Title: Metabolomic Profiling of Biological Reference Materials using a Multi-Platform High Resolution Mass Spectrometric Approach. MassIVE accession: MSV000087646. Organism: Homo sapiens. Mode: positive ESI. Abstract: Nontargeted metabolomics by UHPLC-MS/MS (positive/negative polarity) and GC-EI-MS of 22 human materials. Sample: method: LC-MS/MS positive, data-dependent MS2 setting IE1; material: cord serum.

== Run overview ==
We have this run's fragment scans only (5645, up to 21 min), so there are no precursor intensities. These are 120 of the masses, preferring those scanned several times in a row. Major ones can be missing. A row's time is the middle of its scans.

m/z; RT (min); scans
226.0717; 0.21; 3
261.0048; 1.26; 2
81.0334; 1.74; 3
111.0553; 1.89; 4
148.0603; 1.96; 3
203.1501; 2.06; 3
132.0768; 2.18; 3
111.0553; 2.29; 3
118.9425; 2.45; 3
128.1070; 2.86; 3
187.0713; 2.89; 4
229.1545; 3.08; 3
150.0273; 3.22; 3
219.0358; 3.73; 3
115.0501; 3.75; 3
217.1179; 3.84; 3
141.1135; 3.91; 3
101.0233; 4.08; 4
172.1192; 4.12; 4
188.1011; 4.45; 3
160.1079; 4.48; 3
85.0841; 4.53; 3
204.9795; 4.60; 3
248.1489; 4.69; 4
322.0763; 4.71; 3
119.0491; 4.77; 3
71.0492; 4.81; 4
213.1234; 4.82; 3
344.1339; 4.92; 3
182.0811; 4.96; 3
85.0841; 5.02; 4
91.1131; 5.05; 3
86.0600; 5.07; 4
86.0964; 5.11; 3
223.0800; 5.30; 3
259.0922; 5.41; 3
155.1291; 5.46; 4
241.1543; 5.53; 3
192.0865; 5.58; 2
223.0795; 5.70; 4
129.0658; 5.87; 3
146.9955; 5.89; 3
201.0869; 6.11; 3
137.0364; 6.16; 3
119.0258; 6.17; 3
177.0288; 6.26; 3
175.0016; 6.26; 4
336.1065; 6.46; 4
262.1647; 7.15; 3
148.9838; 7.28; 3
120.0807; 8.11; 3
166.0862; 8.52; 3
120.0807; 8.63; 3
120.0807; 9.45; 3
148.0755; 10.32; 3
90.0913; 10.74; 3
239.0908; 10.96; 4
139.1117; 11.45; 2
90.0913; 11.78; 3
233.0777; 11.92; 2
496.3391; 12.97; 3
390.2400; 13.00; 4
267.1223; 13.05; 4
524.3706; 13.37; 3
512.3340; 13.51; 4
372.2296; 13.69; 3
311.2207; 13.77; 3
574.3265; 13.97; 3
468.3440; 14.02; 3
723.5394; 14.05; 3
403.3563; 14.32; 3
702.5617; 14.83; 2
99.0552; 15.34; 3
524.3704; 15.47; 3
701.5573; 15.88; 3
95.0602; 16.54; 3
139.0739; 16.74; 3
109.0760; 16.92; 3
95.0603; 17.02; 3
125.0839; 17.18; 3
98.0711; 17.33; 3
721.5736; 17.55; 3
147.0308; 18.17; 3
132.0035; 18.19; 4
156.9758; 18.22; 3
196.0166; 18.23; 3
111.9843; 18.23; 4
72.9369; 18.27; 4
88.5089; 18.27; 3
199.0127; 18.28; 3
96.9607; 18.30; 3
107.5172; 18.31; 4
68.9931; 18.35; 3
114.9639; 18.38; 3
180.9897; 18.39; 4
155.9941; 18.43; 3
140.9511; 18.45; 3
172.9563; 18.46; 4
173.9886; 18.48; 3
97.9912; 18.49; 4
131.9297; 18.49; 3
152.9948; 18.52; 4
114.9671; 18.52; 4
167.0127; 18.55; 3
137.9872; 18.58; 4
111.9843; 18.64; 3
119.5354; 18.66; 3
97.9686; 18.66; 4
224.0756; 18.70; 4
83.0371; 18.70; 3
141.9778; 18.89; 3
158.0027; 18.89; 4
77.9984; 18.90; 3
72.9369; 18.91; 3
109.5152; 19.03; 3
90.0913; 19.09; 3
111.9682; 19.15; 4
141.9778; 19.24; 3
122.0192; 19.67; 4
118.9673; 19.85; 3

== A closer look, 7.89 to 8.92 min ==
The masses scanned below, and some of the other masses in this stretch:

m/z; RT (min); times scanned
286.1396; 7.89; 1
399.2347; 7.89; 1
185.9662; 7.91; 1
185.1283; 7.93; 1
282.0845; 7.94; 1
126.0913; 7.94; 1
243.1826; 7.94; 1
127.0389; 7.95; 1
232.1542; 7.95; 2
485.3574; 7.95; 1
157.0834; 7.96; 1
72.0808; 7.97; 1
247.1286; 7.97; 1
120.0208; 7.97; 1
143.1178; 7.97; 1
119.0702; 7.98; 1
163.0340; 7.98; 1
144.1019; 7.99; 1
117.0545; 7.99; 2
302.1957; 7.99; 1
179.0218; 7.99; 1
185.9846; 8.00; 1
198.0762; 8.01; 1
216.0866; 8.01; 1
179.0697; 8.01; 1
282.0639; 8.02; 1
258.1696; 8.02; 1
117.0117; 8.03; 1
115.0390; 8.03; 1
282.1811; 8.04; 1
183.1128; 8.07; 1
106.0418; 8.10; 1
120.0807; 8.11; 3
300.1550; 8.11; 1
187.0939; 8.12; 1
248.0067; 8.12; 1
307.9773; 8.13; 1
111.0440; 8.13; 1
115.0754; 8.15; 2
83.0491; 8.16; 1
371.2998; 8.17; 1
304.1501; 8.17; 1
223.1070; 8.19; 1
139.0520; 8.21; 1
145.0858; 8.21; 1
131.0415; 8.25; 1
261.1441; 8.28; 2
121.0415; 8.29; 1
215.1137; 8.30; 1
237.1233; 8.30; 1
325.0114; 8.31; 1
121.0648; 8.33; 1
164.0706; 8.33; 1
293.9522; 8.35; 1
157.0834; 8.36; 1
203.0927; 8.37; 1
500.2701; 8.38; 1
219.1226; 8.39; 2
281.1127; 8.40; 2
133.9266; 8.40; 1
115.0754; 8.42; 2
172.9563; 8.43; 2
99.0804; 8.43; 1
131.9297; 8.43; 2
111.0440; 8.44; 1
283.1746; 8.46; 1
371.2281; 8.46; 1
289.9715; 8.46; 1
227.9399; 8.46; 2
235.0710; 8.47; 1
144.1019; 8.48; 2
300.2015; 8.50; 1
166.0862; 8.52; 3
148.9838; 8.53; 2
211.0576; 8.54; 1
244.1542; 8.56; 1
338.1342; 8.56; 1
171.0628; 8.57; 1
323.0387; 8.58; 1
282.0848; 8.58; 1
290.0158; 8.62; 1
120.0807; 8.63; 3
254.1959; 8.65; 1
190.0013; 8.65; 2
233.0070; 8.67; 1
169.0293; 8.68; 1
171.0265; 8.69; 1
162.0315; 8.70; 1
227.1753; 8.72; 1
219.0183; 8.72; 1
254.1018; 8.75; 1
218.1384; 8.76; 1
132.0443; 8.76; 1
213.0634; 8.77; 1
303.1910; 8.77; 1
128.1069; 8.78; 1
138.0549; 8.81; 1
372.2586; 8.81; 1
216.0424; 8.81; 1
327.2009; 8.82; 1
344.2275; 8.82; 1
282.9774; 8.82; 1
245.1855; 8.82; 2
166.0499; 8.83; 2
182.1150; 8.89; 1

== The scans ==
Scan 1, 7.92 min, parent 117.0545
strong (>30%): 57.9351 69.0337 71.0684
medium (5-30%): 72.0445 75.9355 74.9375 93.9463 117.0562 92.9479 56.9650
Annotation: Ion C5H9O3+, likely [M+H]+ of C5H8O3; structure open.

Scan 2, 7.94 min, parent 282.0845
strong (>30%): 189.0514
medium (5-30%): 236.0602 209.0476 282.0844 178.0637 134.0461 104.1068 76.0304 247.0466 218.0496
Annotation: Small ions: 134.0461 C5H4N5+, 104.1068 C5H14NO+.

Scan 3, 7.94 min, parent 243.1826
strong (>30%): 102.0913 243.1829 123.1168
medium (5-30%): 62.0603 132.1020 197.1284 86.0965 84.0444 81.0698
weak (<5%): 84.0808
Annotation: Small ions: 132.1020 C6H14NO2+, 123.1168 C9H15+, 102.0913 C5H12NO+, 86.0965 C5H12N+, 84.0444 C4H6NO+, 81.0698 C6H9+, 62.0603 C2H8NO+.

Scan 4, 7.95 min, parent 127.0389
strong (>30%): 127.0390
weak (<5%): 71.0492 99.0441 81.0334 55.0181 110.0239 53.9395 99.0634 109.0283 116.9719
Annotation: The ion is C6H7O3+. This scan alone may not settle the call.
Fragment ions:
- 55.0181 C3H3O+ (C3H4O2 lost)
- 71.0492 C4H7O+ (C2O2 lost)
- 81.0334 C5H5O+ (CH2O2 lost)
- 99.0441 C5H7O2+ (CO lost)
- 109.0283 C6H5O2+ (H2O lost)
- 127.0390 C6H7O3+ precursor

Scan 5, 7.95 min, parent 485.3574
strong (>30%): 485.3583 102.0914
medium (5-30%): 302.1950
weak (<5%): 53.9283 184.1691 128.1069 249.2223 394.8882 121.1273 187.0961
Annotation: [M+H]+ of C26H48N2O6; best candidate, uncertain: CC1(C)CC(OC(=O)CCC(=O)OC2CC(C)(C)N(CCO)C(C)(C)C2)CC(C)(C)N1CCO.
Fragment ions:
- 102.0914 C5H12NO+
- 128.1069 C7H14NO+
- 184.1691 C11H22NO+
- 187.0961 C9H15O4+
- 302.1950 C15H28NO5+ (C11H21NO lost)
- 485.3583 C26H49N2O6+ precursor
Ranked candidates for C26H48N2O6 [M+H]+:
- CC1(C)CC(OC(=O)CCC(=O)OC2CC(C)(C)N(CCO)C(C)(C)C2)CC(C)(C)N1CCO, p=68%
- CCON1C(C)(C)CC(OC(=O)CCC(=O)OC2CC(C)(C)N(OCC)C(C)(C)C2)CC1(C)C, p=4%
- something else, p=28%

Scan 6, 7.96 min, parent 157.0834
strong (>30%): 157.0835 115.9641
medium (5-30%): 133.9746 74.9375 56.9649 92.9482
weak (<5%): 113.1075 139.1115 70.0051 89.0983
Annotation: Unknown.

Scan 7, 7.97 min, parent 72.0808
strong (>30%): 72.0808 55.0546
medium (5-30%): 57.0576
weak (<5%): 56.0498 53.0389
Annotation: Ion C4H10N+, likely [M+H]+ of C4H9N; structure open.
Fragment ions:
- 55.0546 C4H7+ (NH3 lost)
- 72.0808 C4H10N+ precursor
Ranked candidates:
- Pyrrolidine, C1CCNC1 as [M+H]+, p=38%
- 1-amino-2-methylpropan-2-ol, CC(C)(O)CN as [M+H-H2O]+, p=5%
- something else, p=57%

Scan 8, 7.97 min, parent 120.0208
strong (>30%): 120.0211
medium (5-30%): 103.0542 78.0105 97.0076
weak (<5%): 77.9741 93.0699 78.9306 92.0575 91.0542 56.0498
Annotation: Tentative composition C5H7KN+. This ion alone may not settle the call.

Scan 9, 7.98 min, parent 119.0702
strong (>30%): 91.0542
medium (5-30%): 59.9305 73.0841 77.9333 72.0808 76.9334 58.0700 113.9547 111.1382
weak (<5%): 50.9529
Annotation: Tentative composition C5H11O3+. This ion alone may not settle the call. Much of the strong signal is not assigned to this ion.

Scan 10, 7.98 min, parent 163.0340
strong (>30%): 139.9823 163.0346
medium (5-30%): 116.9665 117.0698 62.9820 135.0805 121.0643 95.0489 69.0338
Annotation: Reads as inorganic or metal-containing ion.

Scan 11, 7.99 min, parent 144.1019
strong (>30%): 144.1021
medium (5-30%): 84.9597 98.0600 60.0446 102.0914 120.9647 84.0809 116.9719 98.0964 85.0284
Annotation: The ion is C7H14NO2+.
Fragment ions:
- 60.0446 C2H6NO+ (C5H8O lost)
- 84.0809 C5H10N+ (C2H4O2 lost)
- 85.0284 C4H5O2+ (C3H9N lost)
- 98.0600 C5H8NO+ (C2H6O lost)
- 98.0964 C6H12N+ (CH2O2 lost)
- 102.0914 C5H12NO+ (C2H2O lost)
- 144.1021 C7H14NO2+ precursor

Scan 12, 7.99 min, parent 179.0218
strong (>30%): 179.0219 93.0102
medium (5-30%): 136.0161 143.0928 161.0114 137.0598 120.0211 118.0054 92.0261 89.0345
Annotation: Ion C5H8ClN2O3+, likely [M+H]+ of C5H7ClN2O3; structure open.
Fragment ions:
- 89.0345 C2H5N2O2+ (C3H3ClO lost)
- 92.0261 C3H7ClN+ (C2HNO3 lost)
- 93.0102 C3H6ClO+ (C2H2N2O2 lost)
- 118.0054 C4H5ClNO+ (CH3NO2 lost)
- 120.0211 C4H7ClNO+ (CHNO2 lost)
- 136.0161 C4H7ClNO2+ (HNCO lost)
- 161.0114 C5H6ClN2O2+ (H2O lost)
- 179.0219 C5H8ClN2O3+ precursor

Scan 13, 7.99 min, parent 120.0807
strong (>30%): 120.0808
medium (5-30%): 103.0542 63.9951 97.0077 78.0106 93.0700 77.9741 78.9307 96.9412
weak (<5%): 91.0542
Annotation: The ion is C8H10N+.

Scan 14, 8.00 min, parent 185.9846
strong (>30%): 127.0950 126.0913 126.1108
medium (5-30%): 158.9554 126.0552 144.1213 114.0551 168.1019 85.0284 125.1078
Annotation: No annotation.

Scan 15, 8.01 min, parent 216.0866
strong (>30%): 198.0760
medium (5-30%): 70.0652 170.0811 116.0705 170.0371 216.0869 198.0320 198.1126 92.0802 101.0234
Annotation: [M+H]+ of C9H13NO5, probably Succinyl-L-proline, O=C(O)CCC(=O)N1CCCC1C(=O)O. Likely class: Carboxylic acids and derivatives.
Fragment ions:
- 70.0652 C4H8N+ pyrrolinium (proline/pyrrolidine immonium)
- 101.0234 C4H5O3+ (piece *C(=O)CCC(=O)O)
- 116.0705 C5H10NO2+ (piece *N1CCCC1C(=O)O)
- 170.0811 C8H12NO3+ (CH2O2 lost)
- 198.0760 C9H12NO4+ (H2O lost)
- 216.0869 C9H14NO5+ precursor
Ranked candidates for C9H13NO5 [M+H]+:
- Succinyl-L-proline, O=C(O)CCC(=O)N1CCCC1C(=O)O, p=75%
- something else, p=25%

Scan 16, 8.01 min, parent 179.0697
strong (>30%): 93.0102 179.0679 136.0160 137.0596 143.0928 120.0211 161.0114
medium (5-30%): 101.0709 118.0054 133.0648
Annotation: Ion C10H11O3+, likely [M+H]+ of C10H10O3; structure open.

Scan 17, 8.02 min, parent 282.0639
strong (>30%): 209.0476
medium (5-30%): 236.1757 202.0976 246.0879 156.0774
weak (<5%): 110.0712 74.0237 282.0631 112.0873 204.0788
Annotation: Candidate ion formulas, none certain: C12H13ClN3O3+, score 0.41.

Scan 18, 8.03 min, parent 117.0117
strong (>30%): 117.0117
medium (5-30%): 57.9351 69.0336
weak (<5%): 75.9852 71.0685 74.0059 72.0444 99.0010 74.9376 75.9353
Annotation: Neutral losses: H2O to 99.0010, HNCO to 74.0059. Small ions: 69.0336 C4H5O+.

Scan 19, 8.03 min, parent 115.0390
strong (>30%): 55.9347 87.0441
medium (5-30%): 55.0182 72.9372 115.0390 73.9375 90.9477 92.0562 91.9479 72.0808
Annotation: The ion is C5H7O3+. This scan alone may not settle the call. Much of the strong signal is not assigned to this ion.

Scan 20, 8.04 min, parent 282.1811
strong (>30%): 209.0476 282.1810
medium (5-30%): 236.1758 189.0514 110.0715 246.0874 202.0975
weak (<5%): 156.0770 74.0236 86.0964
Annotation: Tentative composition C14H24N3O3+. This ion alone may not settle the call. Much of the strong signal is not assigned to this ion.

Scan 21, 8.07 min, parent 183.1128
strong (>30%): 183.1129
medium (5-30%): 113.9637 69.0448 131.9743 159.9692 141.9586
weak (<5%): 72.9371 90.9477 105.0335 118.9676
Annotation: Reads as inorganic or metal-containing ion.

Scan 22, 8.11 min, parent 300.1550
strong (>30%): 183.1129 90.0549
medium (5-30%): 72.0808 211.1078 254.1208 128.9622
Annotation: Ion C13H22N3O5+, likely [M+H]+ of C13H21N3O5; structure open.
Fragment ions:
- 72.0808 C4H10N+
- 90.0549 C3H8NO2+
- 183.1129 C9H15N2O2+ (C4H7NO3 lost)
- 211.1078 C10H15N2O3+ (C3H7NO2 lost)
Ranked candidates for C13H21N3O5 [M+H]+:
- CC(NC(=O)C(NC(=O)C1CCC(=O)N1)C(C)C)C(=O)O (in silico), p=12%
- COC(=O)CNC(=O)C(NC(=O)C1CCC(=O)N1)C(C)C (in silico), p=5%
- something else, p=83%

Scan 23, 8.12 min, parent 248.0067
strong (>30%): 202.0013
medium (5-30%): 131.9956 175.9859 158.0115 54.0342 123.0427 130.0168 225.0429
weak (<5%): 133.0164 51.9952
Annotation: Ion C7H7ClN3O5+, likely [M+H]+ of C7H6ClN3O5; structure open.
Fragment ions:
- 54.0342 C3H4N+ (C4H3ClN2O5 lost)
- 130.0168 C4H5ClN3+ (C3H2O5 lost)
- 131.9956 C3H3ClN3O+ (C4H4O4 lost)
- 133.0164 C4H6ClN2O+ (C3HNO4 lost)
- 158.0115 C5H5ClN3O+ (C2H2O4 lost)
- 175.9859 C4H3ClN3O3+ (C3H4O2 lost)
- 202.0013 C6H5ClN3O3+ (CH2O2 lost)

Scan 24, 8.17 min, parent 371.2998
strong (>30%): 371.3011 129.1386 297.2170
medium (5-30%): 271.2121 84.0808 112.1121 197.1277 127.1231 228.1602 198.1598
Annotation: Candidate ion formulas, none certain: C19H39N4O3+, score 0.11. Small ions: 129.1386 C7H17N2+, 127.1231 C7H15N2+, 112.1121 C7H14N+, 84.0808 C5H10N+.

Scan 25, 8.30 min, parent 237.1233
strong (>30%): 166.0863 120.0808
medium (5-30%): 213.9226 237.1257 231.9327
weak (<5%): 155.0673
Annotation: [M+H]+ of C12H16N2O3; probably Ala-phe, CC(N)C(=O)NC(Cc1ccccc1)C(=O)O or a near isomer. Likely class: Carboxylic acids and derivatives.
Fragment ions:
- 120.0808 C8H10N+ (C4H7NO3 lost)
- 166.0863 C9H12NO2+ (C3H5NO lost)
- 237.1257 C12H17N2O3+ precursor
Ranked candidates for C12H16N2O3 [M+H]+:
- Ala-phe, CC(N)C(=O)NC(Cc1ccccc1)C(=O)O, p=47%
- beta-Ala-Phe, NCCC(=O)NC(Cc1ccccc1)C(=O)O, p=5%
- something else, p=48%

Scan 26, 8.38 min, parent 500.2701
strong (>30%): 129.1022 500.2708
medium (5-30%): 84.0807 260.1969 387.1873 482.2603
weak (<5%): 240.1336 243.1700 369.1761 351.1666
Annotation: Tentative composition C22H38N5O8+.
Fragment ions:
- 84.0807 C5H10N+
- 129.1022 C6H13N2O+
- 240.1336 C11H18N3O3+
- 260.1969 C12H26N3O3+
- 387.1873 C16H27N4O7+ (C6H11NO lost)
- 482.2603 C22H36N5O7+ (H2O lost)
- 500.2708 C22H38N5O8+ precursor

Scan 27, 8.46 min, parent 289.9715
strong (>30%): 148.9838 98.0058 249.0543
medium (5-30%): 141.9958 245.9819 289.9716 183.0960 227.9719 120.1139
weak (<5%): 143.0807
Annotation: Tentative composition C11H6FNNaO2S2+.
Fragment ions:
- 98.0058 C4H4NS+ (C7H2FNaO2S lost)
- 141.9958 C5H4NO2S+ (C6H2FNaS lost)
- 148.9838 C6H3FNaS+ (C5H3NO2S lost)
- 245.9819 C10H6FNNaS2+ (CO2 lost)
- 289.9716 C11H6FNNaO2S2+ precursor

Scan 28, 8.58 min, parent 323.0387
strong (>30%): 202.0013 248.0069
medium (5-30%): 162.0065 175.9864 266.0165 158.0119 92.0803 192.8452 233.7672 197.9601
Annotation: Candidate ion formulas, none certain: C8H12N4O8P+, score 0.40. Neutral losses: C2H5NO2 to 248.0069.

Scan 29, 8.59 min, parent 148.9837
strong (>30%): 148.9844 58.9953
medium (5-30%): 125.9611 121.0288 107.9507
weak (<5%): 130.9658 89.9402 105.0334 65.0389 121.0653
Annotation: Candidate ion formulas, none certain: C3H5N2OS2+, score 0.19.

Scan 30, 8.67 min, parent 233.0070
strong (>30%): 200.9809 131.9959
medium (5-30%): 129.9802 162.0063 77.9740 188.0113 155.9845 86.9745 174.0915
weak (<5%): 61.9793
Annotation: Candidate ion formulas, none certain: C6H6ClN4O4+, score 0.41; C7H6KN4O3+, score 0.09. Neutral losses: CH4O to 200.9809.

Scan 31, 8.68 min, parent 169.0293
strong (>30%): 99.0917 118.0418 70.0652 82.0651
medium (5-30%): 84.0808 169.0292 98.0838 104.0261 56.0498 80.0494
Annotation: The ion is C5H11Cl2N2+. Possibly formed in the source.
Fragment ions:
- 56.0498 C3H6N+ (C2H5Cl2N lost)
- 70.0652 C4H8N+ (CH3Cl2N lost)
- 82.0651 C5H8N+
- 84.0808 C5H10N+ (HCl2N lost)
- 99.0917 C5H11N2+ (Cl2 lost)
- 104.0261 C4H7ClN+ (CH4ClN lost)
- 118.0418 C5H9ClN+ (H2ClN lost)
- 169.0292 C5H11Cl2N2+ precursor

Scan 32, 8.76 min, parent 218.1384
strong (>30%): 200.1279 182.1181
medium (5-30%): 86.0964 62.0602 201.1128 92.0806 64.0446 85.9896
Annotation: The ion is C10H20NO4+.
Fragment ions:
- 62.0602 C2H8NO+ (C8H12O3 lost)
- 86.0964 C5H12N+ (C5H8O4 lost)
- 182.1181 C10H16NO2+ (2 H2O lost)
- 200.1279 C10H18NO3+ (H2O lost)
- 201.1128 C10H17O4+ (NH3 lost)

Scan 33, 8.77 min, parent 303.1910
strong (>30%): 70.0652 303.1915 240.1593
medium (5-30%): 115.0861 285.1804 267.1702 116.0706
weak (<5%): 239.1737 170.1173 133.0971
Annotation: [M+H]+ of C14H26N2O5; best candidate, uncertain: 9-[[(1S)-4-amino-1-carboxybutyl]amino]-9-oxononanoic acid, NCCCC(NC(=O)CCCCCCCC(=O)O)C(=O)O. Likely class: Carboxylic acids and derivatives.
Fragment ions:
- 70.0652 C4H8N+
- 115.0861 C5H11N2O+ (C9H16O4 lost)
- 116.0706 C5H10NO2+ (C9H17NO3 lost)
- 170.1173 C9H16NO2+ (C5H11NO3 lost)
- 240.1593 C13H22NO3+ (CH5NO2 lost)
- 267.1702 C14H23N2O3+ (2 H2O lost)
- 285.1804 C14H25N2O4+ (H2O lost)
- 303.1915 C14H27N2O5+ precursor
Ranked candidates for C14H26N2O5 [M+H]+:
- 9-[[(1S)-4-amino-1-carboxybutyl]amino]-9-oxononanoic acid, NCCCC(NC(=O)CCCCCCCC(=O)O)C(=O)O, p=50%
- something else, p=50%

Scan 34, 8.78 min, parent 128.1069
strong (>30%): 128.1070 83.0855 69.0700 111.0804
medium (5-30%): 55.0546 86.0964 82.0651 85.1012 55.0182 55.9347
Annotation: The ion is C7H14NO+.
Fragment ions:
- 55.0182 C3H3O+ (C4H11N lost)
- 55.0546 C4H7+ (C3H7NO lost)
- 69.0700 C5H9+ (C2H5NO lost)
- 82.0651 C5H8N+ (C2H6O lost)
- 83.0855 C6H11+ (CH3NO lost)
- 85.1012 C6H13+ (HNCO lost)
- 86.0964 C5H12N+ (C2H2O lost)
- 111.0804 C7H11O+ (NH3 lost)
- 128.1070 C7H14NO+ precursor

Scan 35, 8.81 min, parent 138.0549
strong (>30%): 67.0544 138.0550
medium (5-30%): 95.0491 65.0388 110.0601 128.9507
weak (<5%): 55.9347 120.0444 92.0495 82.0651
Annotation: The ion is C7H8NO2+.
Fragment ions:
- 65.0388 C5H5+ (C2H3NO2 lost)
- 67.0544 C5H7+ (C2HNO2 lost)
- 92.0495 C6H6N+ (CH2O2 lost)
- 95.0491 C6H7O+ (HNCO lost)
- 110.0601 C6H8NO+ (CO lost)
- 120.0444 C7H6NO+ (H2O lost)
- 138.0550 C7H8NO2+ precursor

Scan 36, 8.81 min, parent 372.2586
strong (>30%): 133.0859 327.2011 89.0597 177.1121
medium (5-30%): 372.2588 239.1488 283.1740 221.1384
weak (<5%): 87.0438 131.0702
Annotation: Ion C16H38NO8+, likely [M+NH4]+ of C16H34O8; structure open. Likely class: Organooxygen compounds.
Fragment ions:
- 89.0597 C4H9O2+
- 133.0859 C6H13O3+
- 177.1121 C8H17O4+
- 239.1488 C10H23O6+ (C6H15NO2 lost)
- 283.1740 C12H27O7+ (C4H11NO lost)
- 327.2011 C14H31O8+ (C2H7N lost)
- 372.2588 C16H38NO8+ precursor
Ranked candidates for C16H34O8 [M+NH4]+:
- CCOCCOCCOCCOCCOCCOCCOCCO, p=20%
- something else, p=80%

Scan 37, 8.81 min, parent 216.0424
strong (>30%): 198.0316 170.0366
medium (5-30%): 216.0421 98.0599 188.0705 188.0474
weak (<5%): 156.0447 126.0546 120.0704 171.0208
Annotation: Tentative composition C9H11ClNO3+.
Fragment ions:
- 98.0599 C5H8NO+ (C4H3ClO2 lost)
- 170.0366 C8H9ClNO+ (CH2O2 lost)
- 188.0474 C8H11ClNO2+ (CO lost)
- 198.0316 C9H9ClNO2+ (H2O lost)
- 216.0421 C9H11ClNO3+ precursor

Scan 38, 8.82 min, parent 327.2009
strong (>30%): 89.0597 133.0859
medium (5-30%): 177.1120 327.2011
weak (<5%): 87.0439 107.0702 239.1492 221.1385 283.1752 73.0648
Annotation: The ion is C14H31O8+.
Fragment ions:
- 89.0597 C4H9O2+
- 133.0859 C6H13O3+ (C8H18O5 lost)
- 177.1120 C8H17O4+ (C6H14O4 lost)
- 327.2011 C14H31O8+ precursor

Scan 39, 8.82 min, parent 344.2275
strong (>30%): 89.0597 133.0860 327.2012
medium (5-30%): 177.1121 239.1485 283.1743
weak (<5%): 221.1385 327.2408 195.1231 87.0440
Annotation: Best structure, with high confidence: heptaethylene glycol, OCCOCCOCCOCCOCCOCCOCCO (C14H30O8, [M+NH4]+). Likely class: Organooxygen compounds.
Fragment ions:
- 89.0597 C4H9O2+ (piece *CCOCCO)
- 133.0860 C6H13O3+ (piece *CCOCCOCCO)
- 177.1121 C8H17O4+ (piece *CCOCCOCCOCCO)
- 239.1485 C10H23O6+ (piece *OCCOCCOCCOCCOCCO)
- 283.1743 C12H27O7+ (piece *OCCOCCOCCOCCOCCOCCO)
- 327.2012 C14H31O8+ (NH3 lost)
Ranked candidates for C14H30O8 [M+NH4]+:
- heptaethylene glycol, OCCOCCOCCOCCOCCOCCOCCO, p=96%
- something else, p=4%

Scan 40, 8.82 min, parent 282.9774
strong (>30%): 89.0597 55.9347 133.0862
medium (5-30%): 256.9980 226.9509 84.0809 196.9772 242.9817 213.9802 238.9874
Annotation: Reads as inorganic or metal-containing ion.

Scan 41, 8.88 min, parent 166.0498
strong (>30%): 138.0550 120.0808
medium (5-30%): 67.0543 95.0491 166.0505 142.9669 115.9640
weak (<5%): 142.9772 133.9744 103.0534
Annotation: The ion is C8H8NO3+. This scan alone may not settle the call.
Fragment ions:
- 67.0543 C5H7+ (C3HNO3 lost)
- 95.0491 C6H7O+ (C2HNO2 lost)
- 138.0550 C7H8NO2+ (CO lost)
- 166.0505 C8H8NO3+ precursor

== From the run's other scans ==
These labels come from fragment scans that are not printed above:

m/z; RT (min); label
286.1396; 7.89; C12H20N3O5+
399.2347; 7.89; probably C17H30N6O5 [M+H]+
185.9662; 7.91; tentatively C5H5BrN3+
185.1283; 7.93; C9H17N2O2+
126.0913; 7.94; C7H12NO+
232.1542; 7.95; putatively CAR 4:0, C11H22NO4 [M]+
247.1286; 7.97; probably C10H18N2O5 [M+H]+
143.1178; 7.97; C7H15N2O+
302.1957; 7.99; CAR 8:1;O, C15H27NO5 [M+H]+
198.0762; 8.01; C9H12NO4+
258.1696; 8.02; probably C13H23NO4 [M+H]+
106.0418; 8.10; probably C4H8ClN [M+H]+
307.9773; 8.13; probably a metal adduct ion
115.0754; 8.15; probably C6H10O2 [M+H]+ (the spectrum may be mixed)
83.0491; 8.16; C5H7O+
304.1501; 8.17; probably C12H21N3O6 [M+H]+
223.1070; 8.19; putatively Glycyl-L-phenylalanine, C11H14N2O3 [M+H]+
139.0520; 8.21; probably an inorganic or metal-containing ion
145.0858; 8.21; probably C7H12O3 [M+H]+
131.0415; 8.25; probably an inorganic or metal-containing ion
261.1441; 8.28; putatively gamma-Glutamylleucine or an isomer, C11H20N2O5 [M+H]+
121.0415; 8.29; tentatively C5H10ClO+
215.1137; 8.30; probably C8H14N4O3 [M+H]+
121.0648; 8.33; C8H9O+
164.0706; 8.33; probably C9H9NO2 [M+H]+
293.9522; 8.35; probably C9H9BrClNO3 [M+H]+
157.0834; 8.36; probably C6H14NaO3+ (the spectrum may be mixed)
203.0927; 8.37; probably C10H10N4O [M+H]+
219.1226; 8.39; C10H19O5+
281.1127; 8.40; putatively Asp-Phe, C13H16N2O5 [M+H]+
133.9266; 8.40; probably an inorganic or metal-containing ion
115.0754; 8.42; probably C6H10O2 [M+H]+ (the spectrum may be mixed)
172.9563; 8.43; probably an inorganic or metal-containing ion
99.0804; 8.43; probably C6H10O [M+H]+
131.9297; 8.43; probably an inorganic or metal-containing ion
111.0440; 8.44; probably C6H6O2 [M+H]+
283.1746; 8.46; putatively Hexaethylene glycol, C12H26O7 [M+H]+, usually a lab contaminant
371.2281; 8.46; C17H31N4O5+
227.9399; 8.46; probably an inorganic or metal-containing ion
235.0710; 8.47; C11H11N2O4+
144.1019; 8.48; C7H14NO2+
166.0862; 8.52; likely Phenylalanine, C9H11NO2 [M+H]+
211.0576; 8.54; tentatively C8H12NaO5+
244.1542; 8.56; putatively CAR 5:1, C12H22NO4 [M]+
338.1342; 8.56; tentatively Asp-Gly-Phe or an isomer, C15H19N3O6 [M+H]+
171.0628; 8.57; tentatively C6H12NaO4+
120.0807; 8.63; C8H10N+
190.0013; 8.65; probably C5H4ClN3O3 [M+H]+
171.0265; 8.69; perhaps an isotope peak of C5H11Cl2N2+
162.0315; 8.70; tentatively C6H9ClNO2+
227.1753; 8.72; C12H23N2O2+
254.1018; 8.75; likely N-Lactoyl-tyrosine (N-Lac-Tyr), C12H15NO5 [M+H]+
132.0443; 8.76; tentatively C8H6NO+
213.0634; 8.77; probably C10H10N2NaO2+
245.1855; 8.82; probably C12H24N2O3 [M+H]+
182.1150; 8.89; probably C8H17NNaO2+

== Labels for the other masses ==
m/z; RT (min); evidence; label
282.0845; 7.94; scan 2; no label
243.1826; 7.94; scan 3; no label
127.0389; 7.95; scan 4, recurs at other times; probably C6H7O3+ (perhaps background, or a peak's tail)
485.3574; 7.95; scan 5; tentatively CC1(C)CC(OC(=O)CCC(=O)OC2CC(C)(C)N(CCO)C(C)(C)C2)CC(C)(C)N1CCO, C26H48N2O6 [M+H]+, usually a lab contaminant
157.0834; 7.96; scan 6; no label
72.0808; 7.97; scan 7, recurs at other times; probably C4H9N [M+H]+ (perhaps background, or a peak's tail)
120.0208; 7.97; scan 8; tentatively C5H7KN+
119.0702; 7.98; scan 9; tentatively C5H11O3+ (the spectrum may be mixed)
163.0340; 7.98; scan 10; probably an inorganic or metal-containing ion
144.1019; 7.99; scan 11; C7H14NO2+
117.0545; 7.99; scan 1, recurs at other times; probably C5H8O3 [M+H]+ (perhaps background, or a peak's tail)
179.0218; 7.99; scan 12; probably C5H7ClN2O3 [M+H]+
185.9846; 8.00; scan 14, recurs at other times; no label (perhaps background, or a peak's tail)
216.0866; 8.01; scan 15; likely Succinyl-L-proline, C9H13NO5 [M+H]+
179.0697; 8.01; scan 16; probably C10H10O3 [M+H]+
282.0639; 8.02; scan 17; no label
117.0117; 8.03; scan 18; no label
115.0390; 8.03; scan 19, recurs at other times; probably C5H7O3+ (the spectrum may be mixed) (perhaps background, or a peak's tail)
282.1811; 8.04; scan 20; tentatively C14H24N3O3+ (the spectrum may be mixed)
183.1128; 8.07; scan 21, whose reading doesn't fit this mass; no label
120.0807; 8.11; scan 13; probably C8H10N+
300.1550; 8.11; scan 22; probably C13H21N3O5 [M+H]+
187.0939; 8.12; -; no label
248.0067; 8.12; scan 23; probably C7H6ClN3O5 [M+H]+
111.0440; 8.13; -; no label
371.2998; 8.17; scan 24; no label
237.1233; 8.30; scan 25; likely Ala-phe or an isomer, C12H16N2O3 [M+H]+
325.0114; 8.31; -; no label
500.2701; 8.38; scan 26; tentatively C22H38N5O8+
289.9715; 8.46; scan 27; tentatively C11H6FNNaO2S2+
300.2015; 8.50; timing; probably [M+NH4]+ of the molecule that gives 283.1746 (putatively Hexaethylene glycol), usually a lab contaminant
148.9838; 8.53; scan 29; no label
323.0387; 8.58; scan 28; no label
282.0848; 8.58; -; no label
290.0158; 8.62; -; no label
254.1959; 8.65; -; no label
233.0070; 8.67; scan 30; no label
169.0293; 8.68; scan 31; C5H11Cl2N2+
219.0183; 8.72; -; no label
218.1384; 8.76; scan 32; C10H20NO4+
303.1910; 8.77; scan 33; tentatively 9-[[(1S)-4-amino-1-carboxybutyl]amino]-9-oxononanoic acid, C14H26N2O5 [M+H]+
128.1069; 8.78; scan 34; C7H14NO+
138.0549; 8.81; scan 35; C7H8NO2+
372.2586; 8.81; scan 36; probably C16H34O8 [M+NH4]+, in a PEG-type series, so probably a contaminant
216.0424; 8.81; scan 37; tentatively C9H11ClNO3+
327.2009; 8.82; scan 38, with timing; probably [M+H]+ of the molecule that gives 344.2275 (heptaethylene glycol), usually a lab contaminant
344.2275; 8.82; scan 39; heptaethylene glycol, C14H30O8 [M+NH4]+, usually a lab contaminant
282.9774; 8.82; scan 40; probably an inorganic or metal-containing ion
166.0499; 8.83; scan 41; probably C8H8NO3+

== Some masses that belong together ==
- At 8.46 min, 2 masses probably come from one molecule, putatively Hexaethylene glycol (C12H26O7), usually a lab contaminant: 283.1746 [M+H]+ and 300.2015 [M+NH4]+.
- At 8.82 min, 2 masses probably come from one molecule, heptaethylene glycol (C14H30O8), usually a lab contaminant: 344.2275 [M+NH4]+ and 327.2009 [M+H]+.